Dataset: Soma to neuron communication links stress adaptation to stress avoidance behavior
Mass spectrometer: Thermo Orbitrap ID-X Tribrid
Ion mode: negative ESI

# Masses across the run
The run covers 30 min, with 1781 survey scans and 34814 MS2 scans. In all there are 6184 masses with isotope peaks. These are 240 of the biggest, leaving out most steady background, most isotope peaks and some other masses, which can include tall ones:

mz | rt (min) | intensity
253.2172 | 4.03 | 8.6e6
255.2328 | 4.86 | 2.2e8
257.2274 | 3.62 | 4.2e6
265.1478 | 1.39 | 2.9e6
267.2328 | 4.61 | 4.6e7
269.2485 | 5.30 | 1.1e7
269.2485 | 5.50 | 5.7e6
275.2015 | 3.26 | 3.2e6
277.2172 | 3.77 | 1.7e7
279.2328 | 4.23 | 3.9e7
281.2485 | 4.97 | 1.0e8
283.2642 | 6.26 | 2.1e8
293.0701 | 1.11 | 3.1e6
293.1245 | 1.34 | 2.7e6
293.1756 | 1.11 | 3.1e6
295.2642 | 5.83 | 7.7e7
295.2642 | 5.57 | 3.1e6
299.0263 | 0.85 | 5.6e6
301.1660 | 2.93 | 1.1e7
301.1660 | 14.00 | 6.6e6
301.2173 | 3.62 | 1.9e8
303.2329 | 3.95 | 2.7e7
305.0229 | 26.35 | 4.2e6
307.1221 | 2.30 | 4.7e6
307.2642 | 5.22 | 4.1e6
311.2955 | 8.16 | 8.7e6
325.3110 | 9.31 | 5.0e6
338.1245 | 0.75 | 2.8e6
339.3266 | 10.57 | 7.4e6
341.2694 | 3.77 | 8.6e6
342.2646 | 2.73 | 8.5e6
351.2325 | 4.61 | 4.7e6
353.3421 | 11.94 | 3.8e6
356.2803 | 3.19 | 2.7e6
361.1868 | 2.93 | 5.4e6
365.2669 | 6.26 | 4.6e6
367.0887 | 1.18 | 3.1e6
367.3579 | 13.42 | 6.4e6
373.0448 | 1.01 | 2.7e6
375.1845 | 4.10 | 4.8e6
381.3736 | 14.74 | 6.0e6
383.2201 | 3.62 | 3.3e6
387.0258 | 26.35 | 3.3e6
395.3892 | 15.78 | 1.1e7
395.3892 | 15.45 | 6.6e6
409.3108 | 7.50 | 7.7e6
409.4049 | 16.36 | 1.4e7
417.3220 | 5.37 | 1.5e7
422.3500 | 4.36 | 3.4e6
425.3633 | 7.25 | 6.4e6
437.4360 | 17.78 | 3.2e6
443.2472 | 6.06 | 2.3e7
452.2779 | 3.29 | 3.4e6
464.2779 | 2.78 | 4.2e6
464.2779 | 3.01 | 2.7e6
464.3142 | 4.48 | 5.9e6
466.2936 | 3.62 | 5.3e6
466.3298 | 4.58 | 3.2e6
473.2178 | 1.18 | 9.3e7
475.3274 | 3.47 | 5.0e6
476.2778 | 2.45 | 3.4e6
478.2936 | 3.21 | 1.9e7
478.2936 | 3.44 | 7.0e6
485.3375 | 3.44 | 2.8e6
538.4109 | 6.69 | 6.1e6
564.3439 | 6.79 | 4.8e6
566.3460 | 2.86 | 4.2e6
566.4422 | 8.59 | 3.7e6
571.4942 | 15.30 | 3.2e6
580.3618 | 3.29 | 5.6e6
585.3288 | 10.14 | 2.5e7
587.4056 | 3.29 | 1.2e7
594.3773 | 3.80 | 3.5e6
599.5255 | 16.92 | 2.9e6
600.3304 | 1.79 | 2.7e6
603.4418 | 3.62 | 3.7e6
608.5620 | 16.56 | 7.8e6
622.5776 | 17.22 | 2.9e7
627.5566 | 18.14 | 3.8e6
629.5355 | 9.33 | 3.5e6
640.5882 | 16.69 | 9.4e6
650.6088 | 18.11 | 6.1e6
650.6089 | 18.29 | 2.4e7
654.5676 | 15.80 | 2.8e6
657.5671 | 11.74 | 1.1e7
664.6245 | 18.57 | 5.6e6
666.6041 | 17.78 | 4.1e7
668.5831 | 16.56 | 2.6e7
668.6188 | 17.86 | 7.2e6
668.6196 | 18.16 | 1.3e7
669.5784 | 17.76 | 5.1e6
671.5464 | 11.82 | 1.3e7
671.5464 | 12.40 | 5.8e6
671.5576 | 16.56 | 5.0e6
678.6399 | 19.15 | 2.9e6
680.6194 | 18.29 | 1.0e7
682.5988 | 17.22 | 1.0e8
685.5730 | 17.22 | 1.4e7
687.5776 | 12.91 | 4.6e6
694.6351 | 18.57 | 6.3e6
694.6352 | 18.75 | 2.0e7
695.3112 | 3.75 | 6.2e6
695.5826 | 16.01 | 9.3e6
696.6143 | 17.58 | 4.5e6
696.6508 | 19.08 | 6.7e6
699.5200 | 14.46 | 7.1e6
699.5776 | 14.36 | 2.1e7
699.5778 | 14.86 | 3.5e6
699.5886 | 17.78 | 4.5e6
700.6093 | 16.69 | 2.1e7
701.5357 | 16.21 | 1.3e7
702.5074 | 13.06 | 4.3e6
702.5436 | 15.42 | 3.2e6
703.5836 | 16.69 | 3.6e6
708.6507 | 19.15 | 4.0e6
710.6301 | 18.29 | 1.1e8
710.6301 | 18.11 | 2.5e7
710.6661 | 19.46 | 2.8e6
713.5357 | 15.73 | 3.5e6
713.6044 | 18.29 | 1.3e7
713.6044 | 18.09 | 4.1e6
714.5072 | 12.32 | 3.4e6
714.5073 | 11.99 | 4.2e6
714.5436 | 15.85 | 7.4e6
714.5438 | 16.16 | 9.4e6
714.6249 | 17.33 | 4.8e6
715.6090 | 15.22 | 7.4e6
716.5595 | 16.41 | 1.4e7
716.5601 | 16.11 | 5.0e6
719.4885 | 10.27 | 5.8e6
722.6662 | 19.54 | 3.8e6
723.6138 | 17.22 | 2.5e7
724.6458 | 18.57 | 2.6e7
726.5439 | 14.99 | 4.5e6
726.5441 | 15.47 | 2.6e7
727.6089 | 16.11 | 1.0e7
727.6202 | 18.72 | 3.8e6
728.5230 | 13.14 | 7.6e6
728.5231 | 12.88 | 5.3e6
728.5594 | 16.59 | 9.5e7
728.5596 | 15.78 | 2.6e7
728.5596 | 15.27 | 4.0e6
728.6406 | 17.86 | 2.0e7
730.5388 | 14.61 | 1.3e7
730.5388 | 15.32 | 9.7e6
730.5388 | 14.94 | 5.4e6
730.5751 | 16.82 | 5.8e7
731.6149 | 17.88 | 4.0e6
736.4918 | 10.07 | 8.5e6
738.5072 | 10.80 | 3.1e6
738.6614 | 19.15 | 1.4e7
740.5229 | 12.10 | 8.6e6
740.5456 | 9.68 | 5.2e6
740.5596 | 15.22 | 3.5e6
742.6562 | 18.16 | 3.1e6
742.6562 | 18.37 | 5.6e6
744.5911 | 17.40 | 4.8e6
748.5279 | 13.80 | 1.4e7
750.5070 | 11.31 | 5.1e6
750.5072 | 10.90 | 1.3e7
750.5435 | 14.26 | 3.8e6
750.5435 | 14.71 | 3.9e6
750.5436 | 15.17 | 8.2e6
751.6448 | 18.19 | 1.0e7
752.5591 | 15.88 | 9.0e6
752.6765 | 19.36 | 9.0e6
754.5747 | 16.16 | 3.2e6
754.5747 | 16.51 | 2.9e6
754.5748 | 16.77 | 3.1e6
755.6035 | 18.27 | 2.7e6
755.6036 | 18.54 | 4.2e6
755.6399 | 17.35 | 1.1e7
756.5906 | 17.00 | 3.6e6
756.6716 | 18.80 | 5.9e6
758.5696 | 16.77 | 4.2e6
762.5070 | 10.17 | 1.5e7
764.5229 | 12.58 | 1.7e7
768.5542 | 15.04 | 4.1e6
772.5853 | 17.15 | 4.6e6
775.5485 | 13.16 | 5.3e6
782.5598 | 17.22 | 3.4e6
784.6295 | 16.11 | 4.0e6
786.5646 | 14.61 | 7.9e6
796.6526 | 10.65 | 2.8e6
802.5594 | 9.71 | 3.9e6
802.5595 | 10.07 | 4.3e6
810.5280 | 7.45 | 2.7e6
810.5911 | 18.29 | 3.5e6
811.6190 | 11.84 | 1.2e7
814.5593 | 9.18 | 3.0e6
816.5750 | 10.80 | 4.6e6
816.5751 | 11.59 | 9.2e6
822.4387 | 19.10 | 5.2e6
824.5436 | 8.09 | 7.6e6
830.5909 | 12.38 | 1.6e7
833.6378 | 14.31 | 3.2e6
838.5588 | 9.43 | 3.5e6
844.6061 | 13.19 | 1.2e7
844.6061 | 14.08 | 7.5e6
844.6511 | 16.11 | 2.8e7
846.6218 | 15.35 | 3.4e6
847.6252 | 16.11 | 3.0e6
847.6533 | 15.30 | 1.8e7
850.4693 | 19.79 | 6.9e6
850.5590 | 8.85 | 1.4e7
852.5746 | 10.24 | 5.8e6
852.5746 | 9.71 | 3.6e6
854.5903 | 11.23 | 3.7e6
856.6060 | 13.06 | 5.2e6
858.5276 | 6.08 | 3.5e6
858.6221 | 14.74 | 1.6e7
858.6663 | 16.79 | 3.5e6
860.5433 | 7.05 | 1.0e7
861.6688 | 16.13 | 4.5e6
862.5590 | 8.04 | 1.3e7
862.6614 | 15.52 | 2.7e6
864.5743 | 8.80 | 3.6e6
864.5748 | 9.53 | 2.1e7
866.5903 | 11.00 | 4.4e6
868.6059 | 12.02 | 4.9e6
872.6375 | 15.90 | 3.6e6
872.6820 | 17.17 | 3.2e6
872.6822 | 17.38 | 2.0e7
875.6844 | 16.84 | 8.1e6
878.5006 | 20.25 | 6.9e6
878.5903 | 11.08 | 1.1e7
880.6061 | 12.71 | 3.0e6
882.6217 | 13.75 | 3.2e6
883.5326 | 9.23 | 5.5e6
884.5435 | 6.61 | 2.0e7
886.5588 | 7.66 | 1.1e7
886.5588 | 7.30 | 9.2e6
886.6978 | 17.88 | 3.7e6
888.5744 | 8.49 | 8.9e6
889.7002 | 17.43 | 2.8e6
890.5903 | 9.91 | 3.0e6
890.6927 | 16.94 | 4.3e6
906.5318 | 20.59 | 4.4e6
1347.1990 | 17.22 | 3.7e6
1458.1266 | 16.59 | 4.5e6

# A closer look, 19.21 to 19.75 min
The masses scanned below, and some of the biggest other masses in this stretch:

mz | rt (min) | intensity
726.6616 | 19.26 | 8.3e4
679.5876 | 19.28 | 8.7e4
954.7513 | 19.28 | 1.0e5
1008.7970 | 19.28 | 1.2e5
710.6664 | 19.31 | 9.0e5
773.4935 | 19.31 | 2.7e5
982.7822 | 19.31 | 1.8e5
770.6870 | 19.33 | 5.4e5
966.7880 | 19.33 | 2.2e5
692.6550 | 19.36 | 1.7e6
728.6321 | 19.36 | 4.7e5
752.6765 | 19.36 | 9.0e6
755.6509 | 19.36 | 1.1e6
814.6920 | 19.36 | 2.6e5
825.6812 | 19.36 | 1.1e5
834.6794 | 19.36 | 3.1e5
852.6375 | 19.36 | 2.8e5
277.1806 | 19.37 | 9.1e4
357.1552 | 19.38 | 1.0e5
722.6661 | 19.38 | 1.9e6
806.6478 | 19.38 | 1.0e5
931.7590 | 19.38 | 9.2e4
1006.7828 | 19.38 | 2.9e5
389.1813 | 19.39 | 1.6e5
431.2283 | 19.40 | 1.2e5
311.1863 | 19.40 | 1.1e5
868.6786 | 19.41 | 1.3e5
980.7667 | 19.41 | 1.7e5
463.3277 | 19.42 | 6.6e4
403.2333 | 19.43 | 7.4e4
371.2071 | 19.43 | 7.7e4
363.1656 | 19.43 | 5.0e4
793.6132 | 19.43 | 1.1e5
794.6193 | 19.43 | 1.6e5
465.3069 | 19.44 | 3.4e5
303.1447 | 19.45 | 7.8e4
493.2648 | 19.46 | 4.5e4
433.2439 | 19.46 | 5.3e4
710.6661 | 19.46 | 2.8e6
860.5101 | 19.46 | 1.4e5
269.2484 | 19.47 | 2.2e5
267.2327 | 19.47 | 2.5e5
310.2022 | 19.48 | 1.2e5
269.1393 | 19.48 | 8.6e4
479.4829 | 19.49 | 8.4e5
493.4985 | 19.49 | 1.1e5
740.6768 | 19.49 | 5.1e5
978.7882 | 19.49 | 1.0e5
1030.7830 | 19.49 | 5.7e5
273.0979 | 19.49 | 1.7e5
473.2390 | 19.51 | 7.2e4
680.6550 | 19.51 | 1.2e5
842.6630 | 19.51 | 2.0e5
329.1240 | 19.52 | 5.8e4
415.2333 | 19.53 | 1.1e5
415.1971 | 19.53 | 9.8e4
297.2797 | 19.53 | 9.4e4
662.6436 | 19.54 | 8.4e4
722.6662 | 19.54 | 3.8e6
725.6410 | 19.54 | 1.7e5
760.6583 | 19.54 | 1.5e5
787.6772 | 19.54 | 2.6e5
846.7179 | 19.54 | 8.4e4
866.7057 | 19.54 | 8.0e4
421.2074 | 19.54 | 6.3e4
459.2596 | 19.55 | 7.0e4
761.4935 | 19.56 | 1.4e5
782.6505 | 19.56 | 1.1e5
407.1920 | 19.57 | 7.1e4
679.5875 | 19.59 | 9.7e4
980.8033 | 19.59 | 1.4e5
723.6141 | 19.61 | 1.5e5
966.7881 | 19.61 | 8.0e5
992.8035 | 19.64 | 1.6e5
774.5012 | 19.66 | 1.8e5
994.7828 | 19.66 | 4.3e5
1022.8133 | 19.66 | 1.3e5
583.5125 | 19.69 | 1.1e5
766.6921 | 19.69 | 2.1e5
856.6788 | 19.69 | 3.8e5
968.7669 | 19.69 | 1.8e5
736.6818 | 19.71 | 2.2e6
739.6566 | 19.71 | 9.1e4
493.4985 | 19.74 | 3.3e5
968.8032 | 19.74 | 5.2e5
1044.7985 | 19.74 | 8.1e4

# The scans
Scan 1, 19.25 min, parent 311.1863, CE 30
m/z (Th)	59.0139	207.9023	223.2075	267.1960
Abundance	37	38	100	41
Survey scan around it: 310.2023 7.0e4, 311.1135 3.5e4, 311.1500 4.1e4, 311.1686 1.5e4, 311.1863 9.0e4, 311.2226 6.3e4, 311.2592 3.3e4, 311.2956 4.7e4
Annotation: Fragment formulas: 267.1960 C16H27O3-, 223.2075 C15H27O-. Composition C17H27O5-; not identified further.

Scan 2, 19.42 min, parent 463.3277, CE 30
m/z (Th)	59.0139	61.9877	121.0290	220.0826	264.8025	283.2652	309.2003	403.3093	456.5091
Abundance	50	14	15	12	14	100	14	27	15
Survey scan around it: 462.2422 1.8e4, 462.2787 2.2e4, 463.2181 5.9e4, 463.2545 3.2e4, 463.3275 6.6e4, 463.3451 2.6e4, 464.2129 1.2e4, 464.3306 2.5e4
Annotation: Composition C24H47O8-; not identified further. Another ion of the same compound would help confirm this. The spectrum may be mixed.

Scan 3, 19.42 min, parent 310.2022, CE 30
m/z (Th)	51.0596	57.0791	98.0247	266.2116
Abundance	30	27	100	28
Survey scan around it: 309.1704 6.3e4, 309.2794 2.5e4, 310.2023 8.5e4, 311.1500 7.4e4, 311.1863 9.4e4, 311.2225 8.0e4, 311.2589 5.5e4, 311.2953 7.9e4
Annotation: Peaks explained: 266.2116 C16H28NO2-, 98.0247 C4H4NO2-. Best ion formula, uncertain: C17H28NO4-.

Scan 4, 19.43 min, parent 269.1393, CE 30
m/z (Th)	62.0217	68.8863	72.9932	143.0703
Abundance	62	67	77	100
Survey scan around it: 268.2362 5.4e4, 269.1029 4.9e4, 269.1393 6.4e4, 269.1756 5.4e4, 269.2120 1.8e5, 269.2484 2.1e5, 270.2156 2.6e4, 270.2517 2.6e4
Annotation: Best ion formula, uncertain: C14H21O5-. This scan alone may not settle the call. The spectrum may be mixed.

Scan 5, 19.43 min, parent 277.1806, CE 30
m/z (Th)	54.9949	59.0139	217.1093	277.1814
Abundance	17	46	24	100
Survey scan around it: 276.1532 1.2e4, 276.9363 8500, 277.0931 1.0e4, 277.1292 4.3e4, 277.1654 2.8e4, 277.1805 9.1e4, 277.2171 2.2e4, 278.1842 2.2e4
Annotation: Likely formula C17H26O3 ([M-H]-, ion C17H25O3-). The spectrum may be mixed.

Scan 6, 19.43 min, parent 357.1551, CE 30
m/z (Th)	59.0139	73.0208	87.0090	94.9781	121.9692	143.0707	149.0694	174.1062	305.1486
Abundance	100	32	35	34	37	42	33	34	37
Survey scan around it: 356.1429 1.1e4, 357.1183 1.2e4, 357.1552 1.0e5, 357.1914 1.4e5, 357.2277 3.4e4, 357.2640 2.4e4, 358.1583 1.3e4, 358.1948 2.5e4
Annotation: Composition C17H25O8-; not identified further. This scan alone may not settle the call. The spectrum may be mixed.

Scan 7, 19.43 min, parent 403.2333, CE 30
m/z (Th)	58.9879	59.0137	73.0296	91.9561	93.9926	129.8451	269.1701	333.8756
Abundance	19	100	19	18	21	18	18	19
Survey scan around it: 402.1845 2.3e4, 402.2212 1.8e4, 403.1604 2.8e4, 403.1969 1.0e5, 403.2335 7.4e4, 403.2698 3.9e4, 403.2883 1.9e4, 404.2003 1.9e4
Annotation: Fragment formulas: 73.0296 C3H5O2-, 59.0137 C2H3O2-. Best ion formula, uncertain: C20H35O8-. The spectrum may be mixed.

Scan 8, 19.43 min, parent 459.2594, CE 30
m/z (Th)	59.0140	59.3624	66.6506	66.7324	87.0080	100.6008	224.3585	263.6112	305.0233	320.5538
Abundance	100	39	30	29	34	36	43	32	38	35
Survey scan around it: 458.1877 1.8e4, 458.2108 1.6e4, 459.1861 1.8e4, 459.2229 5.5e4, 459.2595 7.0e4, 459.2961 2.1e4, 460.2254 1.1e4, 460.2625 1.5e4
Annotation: Best ion formula, uncertain: C23H39O9-. Much of the strong signal is not assigned to this ion. The spectrum may be mixed.

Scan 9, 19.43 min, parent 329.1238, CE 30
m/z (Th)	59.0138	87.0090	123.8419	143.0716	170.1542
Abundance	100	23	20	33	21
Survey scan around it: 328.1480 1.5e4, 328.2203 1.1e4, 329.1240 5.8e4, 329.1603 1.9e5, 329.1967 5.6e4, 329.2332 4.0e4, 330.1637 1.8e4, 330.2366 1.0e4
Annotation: Best ion formula, uncertain: C15H21O8-. The spectrum may be mixed.

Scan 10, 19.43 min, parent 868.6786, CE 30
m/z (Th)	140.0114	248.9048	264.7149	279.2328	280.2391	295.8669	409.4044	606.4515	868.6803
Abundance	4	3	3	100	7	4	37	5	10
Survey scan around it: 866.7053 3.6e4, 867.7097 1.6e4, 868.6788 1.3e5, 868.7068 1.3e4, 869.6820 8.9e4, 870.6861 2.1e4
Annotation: Fragment formulas: 606.4515 C32H65NO7P-, 409.4044 C27H53O2-, 279.2328 C18H31O2-. Best ion formula, uncertain: C50H95NO8P-.

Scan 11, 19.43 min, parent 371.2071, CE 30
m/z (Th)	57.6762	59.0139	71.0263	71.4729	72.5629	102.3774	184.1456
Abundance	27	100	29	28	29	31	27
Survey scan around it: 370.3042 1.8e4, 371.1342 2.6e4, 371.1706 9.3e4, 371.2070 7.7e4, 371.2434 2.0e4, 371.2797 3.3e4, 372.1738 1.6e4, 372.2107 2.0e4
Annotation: Composition C19H31O7-; not identified further. Much of the strong signal is not assigned to this ion. The spectrum may be mixed.

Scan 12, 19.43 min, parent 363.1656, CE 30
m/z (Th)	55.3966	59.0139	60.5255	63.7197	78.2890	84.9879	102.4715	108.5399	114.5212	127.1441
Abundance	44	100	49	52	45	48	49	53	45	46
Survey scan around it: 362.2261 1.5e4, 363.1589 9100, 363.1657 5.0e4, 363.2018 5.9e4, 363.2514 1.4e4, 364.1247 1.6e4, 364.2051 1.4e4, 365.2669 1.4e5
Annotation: Composition C16H27O9-; not identified further. Another ion of the same compound would help confirm this. Much of the strong signal is not assigned to this ion. The spectrum may be mixed.

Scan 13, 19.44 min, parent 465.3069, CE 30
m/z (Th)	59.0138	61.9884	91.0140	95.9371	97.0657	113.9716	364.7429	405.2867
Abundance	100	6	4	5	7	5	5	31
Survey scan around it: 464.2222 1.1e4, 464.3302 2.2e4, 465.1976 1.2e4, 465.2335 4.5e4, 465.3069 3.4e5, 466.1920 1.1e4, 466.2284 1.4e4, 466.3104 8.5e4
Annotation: Ranked ion formulas (unconfirmed): C23H45O9-, score 0.81; C24H41N4O5-, score 0.16. If C23H45O9-: peaks explained: 405.2867 C21H41O7-, 97.0657 C6H9O-, 59.0138 C2H3O2-. Precursor loses C2H4O2 to 405.2867.

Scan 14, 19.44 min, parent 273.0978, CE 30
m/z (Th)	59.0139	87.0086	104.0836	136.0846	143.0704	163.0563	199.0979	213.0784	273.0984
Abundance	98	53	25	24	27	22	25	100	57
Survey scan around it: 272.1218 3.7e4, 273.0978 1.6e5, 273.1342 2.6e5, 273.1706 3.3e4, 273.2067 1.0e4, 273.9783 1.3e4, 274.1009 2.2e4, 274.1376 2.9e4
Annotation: Composition C12H17O7-; not identified further. The spectrum may be mixed.

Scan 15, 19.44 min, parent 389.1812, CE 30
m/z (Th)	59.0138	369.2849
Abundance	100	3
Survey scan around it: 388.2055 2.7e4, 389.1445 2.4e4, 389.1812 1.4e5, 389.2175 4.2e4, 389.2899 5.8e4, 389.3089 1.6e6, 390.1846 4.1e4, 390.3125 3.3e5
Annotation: Best ion formula, uncertain: C18H29O9-. The spectrum may be mixed.

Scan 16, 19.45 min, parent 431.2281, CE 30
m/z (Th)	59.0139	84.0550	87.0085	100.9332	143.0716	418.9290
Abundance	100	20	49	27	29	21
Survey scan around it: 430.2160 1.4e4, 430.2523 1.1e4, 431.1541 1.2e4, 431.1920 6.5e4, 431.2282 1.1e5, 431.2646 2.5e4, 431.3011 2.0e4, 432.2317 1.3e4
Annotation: Fragments: 143.0716 C7H11O3-, 87.0085 C3H3O3-, 59.0139 C2H3O2-. Best ion formula, uncertain: C21H35O9-. The spectrum may be mixed.

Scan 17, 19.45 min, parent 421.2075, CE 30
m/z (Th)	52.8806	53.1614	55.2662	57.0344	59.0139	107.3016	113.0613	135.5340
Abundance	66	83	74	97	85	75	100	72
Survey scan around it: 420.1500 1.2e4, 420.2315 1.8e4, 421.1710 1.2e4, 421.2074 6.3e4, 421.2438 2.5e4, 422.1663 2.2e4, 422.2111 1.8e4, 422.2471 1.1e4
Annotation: Assigned ions: 113.0613 C6H9O2-, 57.0344 C3H5O-. Best ion formula, uncertain: C19H33O10-. Much of the strong signal is not assigned to this ion.

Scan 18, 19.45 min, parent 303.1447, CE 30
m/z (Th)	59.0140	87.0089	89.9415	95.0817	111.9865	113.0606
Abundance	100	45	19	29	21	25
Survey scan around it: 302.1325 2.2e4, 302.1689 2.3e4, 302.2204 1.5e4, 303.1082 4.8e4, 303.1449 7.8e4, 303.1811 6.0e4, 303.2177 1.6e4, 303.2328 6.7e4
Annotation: Best ion formula, uncertain: C14H23O7-. The spectrum may be mixed.

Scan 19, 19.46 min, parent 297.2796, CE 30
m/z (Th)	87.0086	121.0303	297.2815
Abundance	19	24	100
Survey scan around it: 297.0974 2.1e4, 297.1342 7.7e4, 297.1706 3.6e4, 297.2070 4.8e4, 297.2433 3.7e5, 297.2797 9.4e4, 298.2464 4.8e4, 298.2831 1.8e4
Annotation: Best ion formula, uncertain: C19H37O2-. This scan alone may not settle the call. The spectrum may be mixed.

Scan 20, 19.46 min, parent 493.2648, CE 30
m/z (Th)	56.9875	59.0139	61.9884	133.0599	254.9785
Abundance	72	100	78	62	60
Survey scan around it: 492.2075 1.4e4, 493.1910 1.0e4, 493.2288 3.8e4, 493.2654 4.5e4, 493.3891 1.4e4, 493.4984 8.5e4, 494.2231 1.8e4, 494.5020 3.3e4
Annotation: Best ion formula, uncertain: C23H41O11-. Another ion of the same compound would help confirm this. The spectrum may be mixed.

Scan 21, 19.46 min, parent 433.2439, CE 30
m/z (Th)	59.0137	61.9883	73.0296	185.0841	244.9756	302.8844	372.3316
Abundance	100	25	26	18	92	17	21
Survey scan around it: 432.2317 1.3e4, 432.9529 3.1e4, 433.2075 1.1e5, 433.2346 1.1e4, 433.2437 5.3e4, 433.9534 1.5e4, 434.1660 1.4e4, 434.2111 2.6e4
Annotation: Best ion formula, uncertain: C21H37O9-. This scan alone may not settle the call. Much of the strong signal is not assigned to this ion. The spectrum may be mixed.

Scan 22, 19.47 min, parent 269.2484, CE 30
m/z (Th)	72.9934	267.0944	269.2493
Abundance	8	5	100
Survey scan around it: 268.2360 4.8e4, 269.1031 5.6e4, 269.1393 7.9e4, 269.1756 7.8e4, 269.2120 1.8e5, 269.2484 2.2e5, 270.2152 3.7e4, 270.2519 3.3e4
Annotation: Best ion formula, uncertain: C17H33O2-. This scan alone may not settle the call. The spectrum may be mixed.

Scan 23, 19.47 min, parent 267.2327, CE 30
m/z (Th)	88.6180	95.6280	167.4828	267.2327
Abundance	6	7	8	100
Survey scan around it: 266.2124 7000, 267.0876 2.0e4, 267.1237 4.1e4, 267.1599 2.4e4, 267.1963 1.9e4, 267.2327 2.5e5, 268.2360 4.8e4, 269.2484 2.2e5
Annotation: Best ion formula, uncertain: C17H31O2-. Another ion of the same compound would help confirm this.

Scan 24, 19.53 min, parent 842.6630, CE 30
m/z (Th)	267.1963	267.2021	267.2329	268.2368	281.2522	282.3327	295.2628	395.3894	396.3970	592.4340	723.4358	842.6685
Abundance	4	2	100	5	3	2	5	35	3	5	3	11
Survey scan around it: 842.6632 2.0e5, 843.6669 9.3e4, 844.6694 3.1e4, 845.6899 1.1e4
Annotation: Likely formula C48H94NO8P ([M-H]-, ion C48H93NO8P-). Class: Glycerophospholipids.

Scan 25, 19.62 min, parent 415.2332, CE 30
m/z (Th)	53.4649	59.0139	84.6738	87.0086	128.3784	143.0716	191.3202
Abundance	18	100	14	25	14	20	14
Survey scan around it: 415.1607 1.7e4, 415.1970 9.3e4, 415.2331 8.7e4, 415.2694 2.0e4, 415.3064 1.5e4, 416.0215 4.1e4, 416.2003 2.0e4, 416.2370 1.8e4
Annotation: Fragment formulas: 143.0716 C7H11O3-, 87.0086 C3H3O3-, 59.0139 C2H3O2-. Composition C21H35O8-; not identified further. The spectrum may be mixed.

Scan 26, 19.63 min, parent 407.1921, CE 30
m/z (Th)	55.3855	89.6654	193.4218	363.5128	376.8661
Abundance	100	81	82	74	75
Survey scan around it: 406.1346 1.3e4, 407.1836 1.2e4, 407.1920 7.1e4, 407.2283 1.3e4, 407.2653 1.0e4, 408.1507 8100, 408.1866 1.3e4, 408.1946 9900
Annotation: Best ion formula, uncertain: C18H31O10-. This scan alone may not settle the call. Much of the strong signal is not assigned to this ion.

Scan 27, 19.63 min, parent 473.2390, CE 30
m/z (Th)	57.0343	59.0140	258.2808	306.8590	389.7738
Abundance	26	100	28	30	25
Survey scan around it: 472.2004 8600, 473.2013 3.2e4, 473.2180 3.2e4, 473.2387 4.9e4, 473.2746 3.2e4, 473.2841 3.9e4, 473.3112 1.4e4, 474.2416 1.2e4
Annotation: Unassigned. The spectrum may be mixed.

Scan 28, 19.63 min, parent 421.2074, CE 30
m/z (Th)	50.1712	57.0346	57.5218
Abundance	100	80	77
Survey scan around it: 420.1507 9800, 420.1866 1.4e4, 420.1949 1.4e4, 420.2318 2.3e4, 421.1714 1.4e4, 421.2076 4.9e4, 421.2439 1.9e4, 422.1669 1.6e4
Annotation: Best ion formula, uncertain: C19H33O10-. This scan alone may not settle the call. Much of the strong signal is not assigned to this ion.

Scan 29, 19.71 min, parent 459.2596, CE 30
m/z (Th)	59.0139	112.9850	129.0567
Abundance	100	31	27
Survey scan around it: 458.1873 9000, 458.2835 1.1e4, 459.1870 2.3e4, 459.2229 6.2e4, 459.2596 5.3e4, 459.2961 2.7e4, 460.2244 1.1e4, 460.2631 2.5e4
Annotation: Best ion formula, uncertain: C23H39O9-. This scan alone may not settle the call. The spectrum may be mixed.

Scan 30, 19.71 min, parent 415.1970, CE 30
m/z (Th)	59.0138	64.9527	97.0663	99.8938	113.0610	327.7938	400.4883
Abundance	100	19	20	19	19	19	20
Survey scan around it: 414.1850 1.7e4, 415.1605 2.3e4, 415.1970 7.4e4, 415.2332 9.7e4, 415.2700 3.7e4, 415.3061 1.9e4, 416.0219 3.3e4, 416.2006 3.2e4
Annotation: Best ion formula, uncertain: C20H31O9-. This scan alone may not settle the call. The spectrum may be mixed.

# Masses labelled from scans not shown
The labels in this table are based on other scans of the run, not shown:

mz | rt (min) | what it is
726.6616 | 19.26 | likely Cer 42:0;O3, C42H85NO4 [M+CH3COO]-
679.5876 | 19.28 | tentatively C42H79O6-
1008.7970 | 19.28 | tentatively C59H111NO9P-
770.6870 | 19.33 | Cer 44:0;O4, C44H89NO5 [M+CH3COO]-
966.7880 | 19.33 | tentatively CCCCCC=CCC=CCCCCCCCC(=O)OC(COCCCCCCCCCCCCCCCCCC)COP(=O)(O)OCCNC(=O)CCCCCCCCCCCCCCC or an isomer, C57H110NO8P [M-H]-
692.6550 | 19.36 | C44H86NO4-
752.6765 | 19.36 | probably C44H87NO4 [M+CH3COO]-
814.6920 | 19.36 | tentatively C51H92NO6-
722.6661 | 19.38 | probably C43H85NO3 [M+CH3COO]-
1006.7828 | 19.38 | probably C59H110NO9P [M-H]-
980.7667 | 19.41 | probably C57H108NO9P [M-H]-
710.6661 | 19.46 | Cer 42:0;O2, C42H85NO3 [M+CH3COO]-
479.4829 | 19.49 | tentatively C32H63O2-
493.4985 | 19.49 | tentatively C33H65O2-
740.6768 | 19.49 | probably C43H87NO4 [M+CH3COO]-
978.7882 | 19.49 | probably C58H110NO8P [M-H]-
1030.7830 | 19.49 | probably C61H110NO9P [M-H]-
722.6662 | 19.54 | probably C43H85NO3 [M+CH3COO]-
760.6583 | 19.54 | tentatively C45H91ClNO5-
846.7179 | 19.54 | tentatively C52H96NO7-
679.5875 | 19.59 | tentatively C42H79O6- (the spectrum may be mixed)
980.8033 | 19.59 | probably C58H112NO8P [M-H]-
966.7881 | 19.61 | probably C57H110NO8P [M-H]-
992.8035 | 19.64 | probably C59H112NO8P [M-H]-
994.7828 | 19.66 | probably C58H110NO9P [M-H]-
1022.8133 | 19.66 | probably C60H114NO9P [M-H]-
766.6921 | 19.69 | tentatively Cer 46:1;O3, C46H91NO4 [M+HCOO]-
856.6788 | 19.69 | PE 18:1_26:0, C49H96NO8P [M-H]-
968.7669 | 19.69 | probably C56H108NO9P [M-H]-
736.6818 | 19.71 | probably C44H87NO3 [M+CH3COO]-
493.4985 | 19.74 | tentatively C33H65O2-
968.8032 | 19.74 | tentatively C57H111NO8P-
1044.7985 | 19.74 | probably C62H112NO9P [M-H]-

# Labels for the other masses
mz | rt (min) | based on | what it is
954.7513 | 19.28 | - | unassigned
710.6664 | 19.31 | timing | probably [M-H]- of the molecule that gives 770.6870 (Cer 44:0;O4)
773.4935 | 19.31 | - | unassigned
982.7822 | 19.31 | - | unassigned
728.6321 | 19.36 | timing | probably [M+Cl]- of the molecule that gives 692.6550 (C44H87NO4)
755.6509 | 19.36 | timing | probably [M+NO3]- of the molecule that gives 692.6550 (C44H87NO4)
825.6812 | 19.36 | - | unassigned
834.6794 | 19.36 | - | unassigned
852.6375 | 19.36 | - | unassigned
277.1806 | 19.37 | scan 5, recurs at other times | probably C17H26O3 [M-H]- (the spectrum may be mixed) (perhaps background, or a peak's tail)
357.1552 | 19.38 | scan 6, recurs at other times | probably C17H25O8- (the spectrum may be mixed) (perhaps background, or a peak's tail)
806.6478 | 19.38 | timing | probably [M+CF3COO]- of the molecule that gives 692.6550 (C44H87NO4)
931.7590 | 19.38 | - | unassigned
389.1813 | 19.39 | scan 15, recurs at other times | tentatively C18H29O9- (the spectrum may be mixed) (perhaps background, or a peak's tail)
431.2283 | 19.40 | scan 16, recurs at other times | tentatively C21H35O9- (the spectrum may be mixed) (perhaps background, or a peak's tail)
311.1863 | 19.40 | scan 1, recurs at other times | C17H27O5- (perhaps background, or a peak's tail)
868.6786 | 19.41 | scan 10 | tentatively C50H95NO8P-
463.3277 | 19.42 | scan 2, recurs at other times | probably C24H47O8- (the spectrum may be mixed) (perhaps background, or a peak's tail)
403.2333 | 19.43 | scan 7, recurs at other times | tentatively C20H35O8- (the spectrum may be mixed) (perhaps background, or a peak's tail)
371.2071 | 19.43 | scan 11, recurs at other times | probably C19H31O7- (the spectrum may be mixed) (perhaps background, or a peak's tail)
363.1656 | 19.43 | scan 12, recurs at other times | probably C16H27O9- (the spectrum may be mixed) (perhaps background, or a peak's tail)
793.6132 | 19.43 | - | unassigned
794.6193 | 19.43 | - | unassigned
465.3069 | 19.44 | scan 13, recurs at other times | unassigned (perhaps background, or a peak's tail)
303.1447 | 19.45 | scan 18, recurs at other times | tentatively C14H23O7- (the spectrum may be mixed) (perhaps background, or a peak's tail)
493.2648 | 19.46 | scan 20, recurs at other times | tentatively C23H41O11- (the spectrum may be mixed) (perhaps background, or a peak's tail)
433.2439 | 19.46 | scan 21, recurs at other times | tentatively C21H37O9- (the spectrum may be mixed) (perhaps background, or a peak's tail)
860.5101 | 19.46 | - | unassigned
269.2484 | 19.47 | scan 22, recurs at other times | tentatively C17H33O2- (the spectrum may be mixed) (perhaps background, or a peak's tail)
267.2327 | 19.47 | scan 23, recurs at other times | tentatively C17H31O2- (perhaps background, or a peak's tail)
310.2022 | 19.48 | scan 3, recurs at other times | tentatively C17H28NO4- (perhaps background, or a peak's tail)
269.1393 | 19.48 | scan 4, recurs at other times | tentatively C14H21O5- (the spectrum may be mixed) (perhaps background, or a peak's tail)
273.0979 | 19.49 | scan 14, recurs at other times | C12H17O7- (the spectrum may be mixed) (perhaps background, or a peak's tail)
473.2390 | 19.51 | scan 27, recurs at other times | unassigned (perhaps background, or a peak's tail)
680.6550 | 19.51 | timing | probably [M-H]- of the molecule that gives 740.6768 (C43H87NO4)
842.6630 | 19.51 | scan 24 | probably C48H94NO8P [M-H]-
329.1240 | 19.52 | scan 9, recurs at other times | tentatively C15H21O8- (the spectrum may be mixed) (perhaps background, or a peak's tail)
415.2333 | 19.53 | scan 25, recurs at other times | C21H35O8- (the spectrum may be mixed) (perhaps background, or a peak's tail)
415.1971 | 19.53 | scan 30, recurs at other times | tentatively C20H31O9- (the spectrum may be mixed) (perhaps background, or a peak's tail)
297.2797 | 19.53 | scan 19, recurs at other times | tentatively C19H37O2- (the spectrum may be mixed) (perhaps background, or a peak's tail)
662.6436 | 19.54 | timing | probably [M-H]- of the molecule that gives 722.6662 (C43H85NO3)
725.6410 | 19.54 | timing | probably [M+NO3]- of the molecule that gives 722.6662 (C43H85NO3)
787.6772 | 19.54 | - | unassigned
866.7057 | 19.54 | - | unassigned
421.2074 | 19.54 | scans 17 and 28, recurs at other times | tentatively C19H33O10- (the spectrum may be mixed) (perhaps background, or a peak's tail)
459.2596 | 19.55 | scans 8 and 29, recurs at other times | tentatively C23H39O9- (the spectrum may be mixed) (perhaps background, or a peak's tail)
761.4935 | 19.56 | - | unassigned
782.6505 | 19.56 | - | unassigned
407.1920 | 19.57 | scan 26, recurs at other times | tentatively C18H31O10- (the spectrum may be mixed) (perhaps background, or a peak's tail)
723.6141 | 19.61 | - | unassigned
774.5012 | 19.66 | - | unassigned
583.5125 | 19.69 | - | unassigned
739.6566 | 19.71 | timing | probably [M+NO3]- of the molecule that gives 736.6818 (C44H87NO3)

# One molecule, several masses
- At 19.33 min, 2 masses probably come from one molecule, Cer 44:0;O4 (C44H89NO5): 770.6870 [M+CH3COO]- and 710.6664 [M-H]-.
- At 19.36 min, 4 masses probably come from one molecule, C44H87NO4: 692.6550 [M-H]-, 728.6321 [M+Cl]-, 755.6509 [M+NO3]- and 806.6478 [M+CF3COO]-.
- At 19.49 min, 2 masses probably come from one molecule, C43H87NO4: 740.6768 [M+CH3COO]- and 680.6550 [M-H]-.
- At 19.54 min, 3 masses probably come from one molecule, C43H85NO3: 722.6662 [M+CH3COO]-, 662.6436 [M-H]- and 725.6410 [M+NO3]-.
- At 19.71 min, 2 masses probably come from one molecule, C44H87NO3: 736.6818 [M+CH3COO]- and 739.6566 [M+NO3]-.